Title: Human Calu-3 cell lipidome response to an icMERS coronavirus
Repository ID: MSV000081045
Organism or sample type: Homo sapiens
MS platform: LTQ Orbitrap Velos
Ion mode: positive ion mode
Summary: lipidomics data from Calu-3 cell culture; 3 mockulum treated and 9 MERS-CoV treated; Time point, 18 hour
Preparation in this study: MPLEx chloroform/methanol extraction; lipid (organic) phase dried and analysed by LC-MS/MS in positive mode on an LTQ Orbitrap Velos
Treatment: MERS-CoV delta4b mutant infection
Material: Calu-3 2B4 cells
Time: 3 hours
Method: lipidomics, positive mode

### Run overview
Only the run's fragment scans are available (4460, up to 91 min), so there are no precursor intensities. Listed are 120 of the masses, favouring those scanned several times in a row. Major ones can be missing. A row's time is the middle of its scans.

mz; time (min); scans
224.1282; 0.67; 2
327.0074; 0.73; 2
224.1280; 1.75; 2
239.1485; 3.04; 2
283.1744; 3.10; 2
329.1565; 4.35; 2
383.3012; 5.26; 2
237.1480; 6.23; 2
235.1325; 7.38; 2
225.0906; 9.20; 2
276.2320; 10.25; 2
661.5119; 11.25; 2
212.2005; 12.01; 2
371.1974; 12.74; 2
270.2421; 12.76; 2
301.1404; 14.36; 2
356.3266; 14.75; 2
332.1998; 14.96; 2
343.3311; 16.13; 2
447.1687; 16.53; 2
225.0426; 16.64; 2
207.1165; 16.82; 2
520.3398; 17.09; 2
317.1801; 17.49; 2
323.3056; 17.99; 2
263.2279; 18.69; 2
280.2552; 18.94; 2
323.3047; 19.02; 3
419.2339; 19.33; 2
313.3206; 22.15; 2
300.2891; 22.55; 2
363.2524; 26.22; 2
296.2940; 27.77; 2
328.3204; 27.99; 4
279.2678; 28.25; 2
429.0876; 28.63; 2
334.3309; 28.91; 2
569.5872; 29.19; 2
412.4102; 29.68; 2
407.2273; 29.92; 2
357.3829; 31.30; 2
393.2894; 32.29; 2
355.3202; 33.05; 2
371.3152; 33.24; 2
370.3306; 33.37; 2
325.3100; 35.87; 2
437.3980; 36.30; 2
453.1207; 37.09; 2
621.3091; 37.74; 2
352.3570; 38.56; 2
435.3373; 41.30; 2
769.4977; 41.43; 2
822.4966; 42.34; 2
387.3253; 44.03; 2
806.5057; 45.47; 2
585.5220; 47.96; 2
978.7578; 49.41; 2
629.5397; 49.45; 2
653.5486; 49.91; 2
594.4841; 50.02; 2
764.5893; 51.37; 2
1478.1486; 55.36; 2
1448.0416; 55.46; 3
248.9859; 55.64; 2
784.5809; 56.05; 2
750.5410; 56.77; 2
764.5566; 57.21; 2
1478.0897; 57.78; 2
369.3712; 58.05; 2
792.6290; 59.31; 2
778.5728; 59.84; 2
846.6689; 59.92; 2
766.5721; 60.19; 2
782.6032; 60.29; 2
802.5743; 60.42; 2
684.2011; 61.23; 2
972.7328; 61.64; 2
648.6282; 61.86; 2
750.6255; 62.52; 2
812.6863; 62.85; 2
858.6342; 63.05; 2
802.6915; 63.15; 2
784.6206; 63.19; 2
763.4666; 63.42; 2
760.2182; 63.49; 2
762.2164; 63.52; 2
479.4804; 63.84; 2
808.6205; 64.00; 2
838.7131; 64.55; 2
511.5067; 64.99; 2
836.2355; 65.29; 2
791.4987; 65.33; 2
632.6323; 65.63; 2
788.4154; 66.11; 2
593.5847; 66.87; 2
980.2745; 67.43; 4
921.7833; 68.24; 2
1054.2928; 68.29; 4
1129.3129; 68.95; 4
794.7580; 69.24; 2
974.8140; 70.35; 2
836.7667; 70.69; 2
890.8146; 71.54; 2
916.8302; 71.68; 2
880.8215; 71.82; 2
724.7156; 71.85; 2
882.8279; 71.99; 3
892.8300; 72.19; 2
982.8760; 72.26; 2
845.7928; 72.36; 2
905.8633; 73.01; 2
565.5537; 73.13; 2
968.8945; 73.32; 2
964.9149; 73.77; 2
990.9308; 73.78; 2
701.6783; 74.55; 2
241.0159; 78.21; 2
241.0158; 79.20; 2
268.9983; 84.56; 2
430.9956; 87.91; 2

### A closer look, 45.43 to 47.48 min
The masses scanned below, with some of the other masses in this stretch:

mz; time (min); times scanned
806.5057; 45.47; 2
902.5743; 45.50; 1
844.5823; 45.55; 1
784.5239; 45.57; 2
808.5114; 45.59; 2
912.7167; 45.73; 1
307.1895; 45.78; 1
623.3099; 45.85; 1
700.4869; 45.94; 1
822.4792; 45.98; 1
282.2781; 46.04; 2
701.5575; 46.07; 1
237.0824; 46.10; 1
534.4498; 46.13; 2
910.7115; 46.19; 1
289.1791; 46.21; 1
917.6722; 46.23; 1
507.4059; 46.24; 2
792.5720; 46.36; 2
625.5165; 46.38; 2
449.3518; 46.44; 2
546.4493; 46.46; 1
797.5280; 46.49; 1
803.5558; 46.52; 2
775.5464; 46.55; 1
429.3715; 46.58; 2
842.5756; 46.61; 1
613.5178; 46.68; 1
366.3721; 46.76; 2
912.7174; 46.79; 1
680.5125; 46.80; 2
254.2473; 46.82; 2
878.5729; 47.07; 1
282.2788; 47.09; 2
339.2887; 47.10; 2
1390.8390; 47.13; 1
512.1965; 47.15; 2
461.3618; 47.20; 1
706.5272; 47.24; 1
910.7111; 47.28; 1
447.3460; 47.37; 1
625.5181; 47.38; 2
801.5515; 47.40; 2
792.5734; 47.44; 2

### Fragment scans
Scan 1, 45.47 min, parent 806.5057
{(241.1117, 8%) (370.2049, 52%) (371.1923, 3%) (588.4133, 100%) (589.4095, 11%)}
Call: Tentatively Irganox 3114, CC(C)(C)c1cc(Cn2c(=O)n(Cc3cc(C(C)(C)C)c(O)c(C(C)(C)C)c3)c(=O)n(Cc3cc(C(C)(C)C)c(O)c(C(C)(C)C)c3)c2=O)cc(C(C)(C)C)c1O (C48H69N3O6, [M+Na]+). This scan alone may not settle the call. Confidence 0.64.
Fragment ions: 370.2049 = C25H26N2O+•
Structure candidates for C48H69N3O6 [M+Na]+, most likely first: Irganox 3114, CC(C)(C)c1cc(Cn2c(=O)n(Cc3cc(C(C)(C)C)c(O)c(C(C)(C)C)c3)c(=O)n(Cc3cc(C(C)(C)C)c(O)c(C(C)(C)C)c3)c2=O)cc(C(C)(C)C)c1O (64%); not listed (36%)

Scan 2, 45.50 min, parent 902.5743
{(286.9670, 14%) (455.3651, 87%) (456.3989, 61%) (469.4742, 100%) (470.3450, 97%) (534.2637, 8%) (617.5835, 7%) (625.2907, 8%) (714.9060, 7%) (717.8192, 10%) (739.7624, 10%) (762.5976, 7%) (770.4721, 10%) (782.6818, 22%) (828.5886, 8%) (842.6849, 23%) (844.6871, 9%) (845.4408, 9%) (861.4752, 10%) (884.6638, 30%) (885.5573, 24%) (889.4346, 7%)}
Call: Tentative composition C47H85NO13P+. Another ion of the same compound would help confirm this. Confidence 0.79.
Fragment ions: 469.4742 = C34H61+; 470.3450 = C26H48NO6+; 617.5835 = C41H77O3+

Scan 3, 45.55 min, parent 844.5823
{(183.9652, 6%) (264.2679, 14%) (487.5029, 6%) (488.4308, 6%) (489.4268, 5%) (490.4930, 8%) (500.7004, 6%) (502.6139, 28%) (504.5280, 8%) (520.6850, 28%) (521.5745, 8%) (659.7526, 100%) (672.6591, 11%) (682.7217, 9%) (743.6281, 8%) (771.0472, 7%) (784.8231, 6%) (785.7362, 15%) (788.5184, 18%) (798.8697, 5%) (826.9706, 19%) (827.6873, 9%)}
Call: Tentative composition C49H83NO8P+. Some main peaks are unassigned, so the spectrum may be mixed.

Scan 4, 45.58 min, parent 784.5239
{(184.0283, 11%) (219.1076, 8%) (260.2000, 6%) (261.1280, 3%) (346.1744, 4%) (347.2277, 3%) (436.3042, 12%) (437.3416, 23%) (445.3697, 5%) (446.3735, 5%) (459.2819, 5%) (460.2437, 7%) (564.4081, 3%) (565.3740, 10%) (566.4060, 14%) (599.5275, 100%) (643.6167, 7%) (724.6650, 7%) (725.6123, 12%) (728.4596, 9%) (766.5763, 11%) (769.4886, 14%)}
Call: Likely formula C48H69N3O6 ([M+H]+, ion C48H70N3O6+). Another ion of the same compound would help confirm this. Confidence 0.70.
Fragment ions: 260.2000 = C17H26NO+; 346.1744 = C18H24N3O4+; 436.3042 = C25H42NO5+; 437.3416 = C30H45O2+; 446.3735 = C27H48N3O2+; 460.2437 = C24H34N3O6+; 565.3740 = C35H51NO5+•; 566.4060 = C35H54N2O4+•; 599.5275 = C42H67N2+; 728.4596 = C44H62N3O6+ (loss of C4H8)

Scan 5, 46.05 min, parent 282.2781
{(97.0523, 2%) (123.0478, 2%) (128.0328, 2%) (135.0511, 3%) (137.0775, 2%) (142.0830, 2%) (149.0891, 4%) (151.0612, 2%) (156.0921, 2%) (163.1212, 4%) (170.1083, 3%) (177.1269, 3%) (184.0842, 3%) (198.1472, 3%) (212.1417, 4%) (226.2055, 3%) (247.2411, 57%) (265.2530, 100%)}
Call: Tentative composition C18H36NO+. Confidence 0.86.
Fragment ions: 247.2411 = C18H31+ (loss of H2O + NH3); 265.2530 = C18H33O+ (loss of NH3)

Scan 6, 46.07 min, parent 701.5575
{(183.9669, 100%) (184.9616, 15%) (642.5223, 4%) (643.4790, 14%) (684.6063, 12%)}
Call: Tentative composition C39H78N2O6P+. This scan alone may not settle the call.

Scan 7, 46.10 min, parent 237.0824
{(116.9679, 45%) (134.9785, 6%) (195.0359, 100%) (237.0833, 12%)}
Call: Reads as inorganic or metal-containing ion. Confidence 0.93.

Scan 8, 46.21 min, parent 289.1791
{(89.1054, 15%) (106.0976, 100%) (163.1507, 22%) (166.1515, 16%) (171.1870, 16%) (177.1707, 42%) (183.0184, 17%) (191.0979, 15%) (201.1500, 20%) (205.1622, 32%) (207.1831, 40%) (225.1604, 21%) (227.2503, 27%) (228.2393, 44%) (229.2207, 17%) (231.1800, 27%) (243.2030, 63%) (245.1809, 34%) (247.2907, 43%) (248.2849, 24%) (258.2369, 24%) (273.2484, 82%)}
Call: Tentative composition C18H25O3+. This scan alone may not settle the call. Some main peaks are unassigned, so the spectrum may be mixed.

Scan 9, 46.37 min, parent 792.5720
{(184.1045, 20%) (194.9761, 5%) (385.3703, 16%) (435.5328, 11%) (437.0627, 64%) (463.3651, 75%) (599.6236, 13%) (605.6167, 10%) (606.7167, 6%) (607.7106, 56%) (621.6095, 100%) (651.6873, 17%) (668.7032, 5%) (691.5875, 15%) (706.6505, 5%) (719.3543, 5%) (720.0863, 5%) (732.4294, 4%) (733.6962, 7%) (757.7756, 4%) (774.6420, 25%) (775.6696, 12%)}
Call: Tentative composition C42H83NO10P+.

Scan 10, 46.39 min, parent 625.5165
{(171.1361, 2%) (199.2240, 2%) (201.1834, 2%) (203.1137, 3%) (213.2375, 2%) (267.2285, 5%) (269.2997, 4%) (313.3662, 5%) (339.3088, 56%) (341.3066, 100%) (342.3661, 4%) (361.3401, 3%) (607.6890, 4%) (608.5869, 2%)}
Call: The ion is C41H69O4+. This scan alone may not settle the call.

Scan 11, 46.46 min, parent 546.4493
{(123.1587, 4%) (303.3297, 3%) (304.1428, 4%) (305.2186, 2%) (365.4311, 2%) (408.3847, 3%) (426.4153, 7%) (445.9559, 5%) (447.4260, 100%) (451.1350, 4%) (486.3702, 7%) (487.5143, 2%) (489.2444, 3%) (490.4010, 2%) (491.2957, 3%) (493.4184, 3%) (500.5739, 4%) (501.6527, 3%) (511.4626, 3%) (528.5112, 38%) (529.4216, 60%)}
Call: Tentative composition C34H60NO4+. This scan alone may not settle the call.

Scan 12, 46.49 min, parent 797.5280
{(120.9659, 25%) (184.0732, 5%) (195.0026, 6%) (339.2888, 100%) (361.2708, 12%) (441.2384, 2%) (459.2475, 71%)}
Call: Tentative composition C42H79NaO10P+.
Fragment ions: 195.0026 = C3H9NaO6P+; 339.2888 = C21H39O3+; 361.2708 = C21H38NaO3+; 459.2475 = C21H41NaO7P+

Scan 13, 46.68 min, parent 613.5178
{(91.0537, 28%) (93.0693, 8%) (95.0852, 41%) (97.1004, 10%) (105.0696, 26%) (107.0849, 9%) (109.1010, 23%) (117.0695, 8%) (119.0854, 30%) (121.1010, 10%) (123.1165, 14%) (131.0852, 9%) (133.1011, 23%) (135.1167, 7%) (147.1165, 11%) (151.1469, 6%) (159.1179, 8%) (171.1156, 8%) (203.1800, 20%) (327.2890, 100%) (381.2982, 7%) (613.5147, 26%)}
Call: Tentative composition C40H69O4+.
Fragment ions: 91.0537 = C7H7+; 93.0693 = C7H9+; 95.0852 = C7H11+; 97.1004 = C7H13+; 105.0696 = C8H9+; 107.0849 = C8H11+; 109.1010 = C8H13+; 117.0695 = C9H9+; 119.0854 = C9H11+; 121.1010 = C9H13+; 123.1165 = C9H15+; 131.0852 = C10H11+; 133.1011 = C10H13+; 135.1167 = C10H15+; 147.1165 = C11H15+; 203.1800 = C15H23+; 327.2890 = C20H39O3+; 381.2982 = C23H41O4+; 613.5147 = C40H69O4+ (precursor)

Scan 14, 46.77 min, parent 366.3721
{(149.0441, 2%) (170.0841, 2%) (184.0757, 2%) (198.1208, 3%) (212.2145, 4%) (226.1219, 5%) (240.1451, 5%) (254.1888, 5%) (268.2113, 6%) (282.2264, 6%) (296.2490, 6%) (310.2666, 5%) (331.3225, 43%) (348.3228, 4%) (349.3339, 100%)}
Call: Tentative composition C24H48NO+.

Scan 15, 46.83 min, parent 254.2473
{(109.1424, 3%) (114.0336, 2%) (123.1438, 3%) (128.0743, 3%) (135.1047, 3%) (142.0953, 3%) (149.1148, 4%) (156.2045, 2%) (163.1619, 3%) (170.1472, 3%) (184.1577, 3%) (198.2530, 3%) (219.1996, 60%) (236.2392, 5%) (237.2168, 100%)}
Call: The ion is C16H32NO+. This scan alone may not settle the call.

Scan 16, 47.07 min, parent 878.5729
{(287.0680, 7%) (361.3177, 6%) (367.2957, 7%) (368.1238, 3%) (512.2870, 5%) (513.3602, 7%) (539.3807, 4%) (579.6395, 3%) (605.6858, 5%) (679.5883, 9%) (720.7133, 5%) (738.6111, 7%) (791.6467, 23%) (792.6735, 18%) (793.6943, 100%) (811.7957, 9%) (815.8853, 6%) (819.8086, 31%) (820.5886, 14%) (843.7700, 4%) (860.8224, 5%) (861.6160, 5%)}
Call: Tentative composition C45H85NO13P+. Another ion of the same compound would help confirm this. Some main peaks are unassigned, so the spectrum may be mixed.

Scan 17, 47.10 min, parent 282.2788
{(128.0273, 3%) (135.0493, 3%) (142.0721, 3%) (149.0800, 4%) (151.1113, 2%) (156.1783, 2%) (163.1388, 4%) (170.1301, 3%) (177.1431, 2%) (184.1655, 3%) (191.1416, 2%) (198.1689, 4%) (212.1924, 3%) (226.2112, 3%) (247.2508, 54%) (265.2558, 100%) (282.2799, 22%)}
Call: The ion is C18H36NO+. This scan alone may not settle the call.

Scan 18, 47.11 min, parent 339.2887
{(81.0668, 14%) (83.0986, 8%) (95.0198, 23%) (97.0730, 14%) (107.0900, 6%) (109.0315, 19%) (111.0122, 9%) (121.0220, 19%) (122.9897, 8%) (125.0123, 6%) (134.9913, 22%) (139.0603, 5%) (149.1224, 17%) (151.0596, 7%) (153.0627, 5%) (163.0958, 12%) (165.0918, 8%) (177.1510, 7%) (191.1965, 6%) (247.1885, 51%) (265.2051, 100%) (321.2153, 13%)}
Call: The ion is C21H39O3+. This scan alone may not settle the call.

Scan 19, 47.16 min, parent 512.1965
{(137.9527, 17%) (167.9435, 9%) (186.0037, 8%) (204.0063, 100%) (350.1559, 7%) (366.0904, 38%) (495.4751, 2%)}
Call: The ion is C20H34NO14+. This scan alone may not settle the call.

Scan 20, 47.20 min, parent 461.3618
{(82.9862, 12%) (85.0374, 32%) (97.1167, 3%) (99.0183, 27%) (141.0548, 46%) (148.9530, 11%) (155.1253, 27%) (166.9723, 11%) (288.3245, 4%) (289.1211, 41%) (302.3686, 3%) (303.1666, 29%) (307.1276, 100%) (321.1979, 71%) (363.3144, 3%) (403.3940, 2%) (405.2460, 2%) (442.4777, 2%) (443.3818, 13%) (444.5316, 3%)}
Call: Tentative composition C29H49O4+. This scan alone may not settle the call. Some main peaks are unassigned, so the spectrum may be mixed.

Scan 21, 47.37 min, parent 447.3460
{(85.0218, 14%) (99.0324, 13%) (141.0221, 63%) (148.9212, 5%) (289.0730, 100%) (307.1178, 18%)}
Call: Tentative composition C28H47O4+. This scan alone may not settle the call. Some main peaks are unassigned, so the spectrum may be mixed.

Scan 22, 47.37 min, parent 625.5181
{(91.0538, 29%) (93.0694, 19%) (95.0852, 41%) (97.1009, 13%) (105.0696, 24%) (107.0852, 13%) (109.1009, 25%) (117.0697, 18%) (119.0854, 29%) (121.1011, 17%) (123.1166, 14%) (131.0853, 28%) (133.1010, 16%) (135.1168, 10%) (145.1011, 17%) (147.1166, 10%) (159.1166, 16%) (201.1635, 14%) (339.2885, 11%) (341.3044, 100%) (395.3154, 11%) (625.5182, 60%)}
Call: Tentative composition C41H69O4+.
Fragment ions: 91.0538 = C7H7+; 93.0694 = C7H9+; 95.0852 = C7H11+; 97.1009 = C7H13+; 105.0696 = C8H9+; 107.0852 = C8H11+; 109.1009 = C8H13+; 117.0697 = C9H9+; 119.0854 = C9H11+; 121.1011 = C9H13+; 123.1166 = C9H15+; 131.0853 = C10H11+; 133.1010 = C10H13+; 135.1168 = C10H15+; 145.1011 = C11H13+; 147.1166 = C11H15+; 159.1166 = C12H15+; 201.1635 = C15H21+; 339.2885 = C21H39O3+; 341.3044 = C21H41O3+; 395.3154 = C24H43O4+; 625.5182 = C41H69O4+ (precursor)

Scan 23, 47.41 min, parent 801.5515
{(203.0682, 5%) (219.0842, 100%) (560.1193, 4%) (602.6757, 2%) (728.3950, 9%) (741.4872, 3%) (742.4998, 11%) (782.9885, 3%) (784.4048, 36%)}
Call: Likely formula C48H69N3O6 ([M+NH4]+, ion C48H73N4O6+). Another ion of the same compound would help confirm this. Confidence 0.74.
Fragment ions: 742.4998 = C47H68NO6+ (loss of CH5N3)

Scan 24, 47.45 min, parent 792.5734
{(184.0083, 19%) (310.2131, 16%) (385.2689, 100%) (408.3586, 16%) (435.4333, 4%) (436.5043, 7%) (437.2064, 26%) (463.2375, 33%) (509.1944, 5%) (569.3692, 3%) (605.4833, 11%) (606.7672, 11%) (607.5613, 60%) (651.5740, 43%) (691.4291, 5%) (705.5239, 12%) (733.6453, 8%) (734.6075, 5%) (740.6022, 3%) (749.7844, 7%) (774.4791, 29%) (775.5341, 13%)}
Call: Lipid: PS 36:0 (C42H82NO10P, [M+H]+).
Fragment ions: 310.2131 = C14H33NO4P+; 408.3586 = C22H51NO3P+

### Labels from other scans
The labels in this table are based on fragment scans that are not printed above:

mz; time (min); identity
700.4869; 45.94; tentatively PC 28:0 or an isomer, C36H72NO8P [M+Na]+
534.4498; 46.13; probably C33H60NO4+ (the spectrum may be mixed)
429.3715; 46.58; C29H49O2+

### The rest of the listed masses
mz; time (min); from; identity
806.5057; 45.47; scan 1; tentatively Irganox 3114, C48H69N3O6 [M+Na]+, usually a lab contaminant
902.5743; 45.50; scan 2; tentatively C47H85NO13P+
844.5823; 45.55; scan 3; tentatively C49H83NO8P+ (the spectrum may be mixed)
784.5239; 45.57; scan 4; probably C48H69N3O6 [M+H]+
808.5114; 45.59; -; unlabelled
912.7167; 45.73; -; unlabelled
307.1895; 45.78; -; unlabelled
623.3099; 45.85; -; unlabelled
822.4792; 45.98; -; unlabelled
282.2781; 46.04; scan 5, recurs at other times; tentatively C18H36NO+ (perhaps background, or a peak's tail)
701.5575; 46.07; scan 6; tentatively C39H78N2O6P+
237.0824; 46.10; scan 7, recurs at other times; probably an inorganic or metal-containing ion (perhaps background, or a peak's tail)
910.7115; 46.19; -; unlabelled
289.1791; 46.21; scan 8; tentatively C18H25O3+ (the spectrum may be mixed)
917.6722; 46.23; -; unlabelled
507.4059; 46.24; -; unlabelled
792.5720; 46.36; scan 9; tentatively C42H83NO10P+
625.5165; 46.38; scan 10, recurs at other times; probably C41H69O4+ (perhaps background, or a peak's tail)
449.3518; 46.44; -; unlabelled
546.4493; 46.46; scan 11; tentatively C34H60NO4+
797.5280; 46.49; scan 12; tentatively C42H79NaO10P+
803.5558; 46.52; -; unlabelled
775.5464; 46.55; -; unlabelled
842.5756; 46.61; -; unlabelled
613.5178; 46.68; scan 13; tentatively C40H69O4+
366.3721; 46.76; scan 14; tentatively C24H48NO+
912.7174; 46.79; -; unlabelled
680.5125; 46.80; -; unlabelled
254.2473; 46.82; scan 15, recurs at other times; probably C16H32NO+ (perhaps background, or a peak's tail)
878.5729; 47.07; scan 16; tentatively C45H85NO13P+ (the spectrum may be mixed)
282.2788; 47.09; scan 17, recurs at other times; probably C18H36NO+ (perhaps background, or a peak's tail)
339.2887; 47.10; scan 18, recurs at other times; probably C21H39O3+ (perhaps background, or a peak's tail)
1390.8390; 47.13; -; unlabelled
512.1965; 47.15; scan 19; probably C20H34NO14+
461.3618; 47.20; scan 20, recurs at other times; tentatively C29H49O4+ (the spectrum may be mixed) (perhaps background, or a peak's tail)
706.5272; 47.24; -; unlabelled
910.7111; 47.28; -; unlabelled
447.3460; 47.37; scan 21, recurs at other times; tentatively C28H47O4+ (the spectrum may be mixed) (perhaps background, or a peak's tail)
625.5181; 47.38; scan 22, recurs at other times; tentatively C41H69O4+ (perhaps background, or a peak's tail)
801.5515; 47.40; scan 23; probably C48H69N3O6 [M+NH4]+
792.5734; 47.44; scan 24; PS 36:0, C42H82NO10P [M+H]+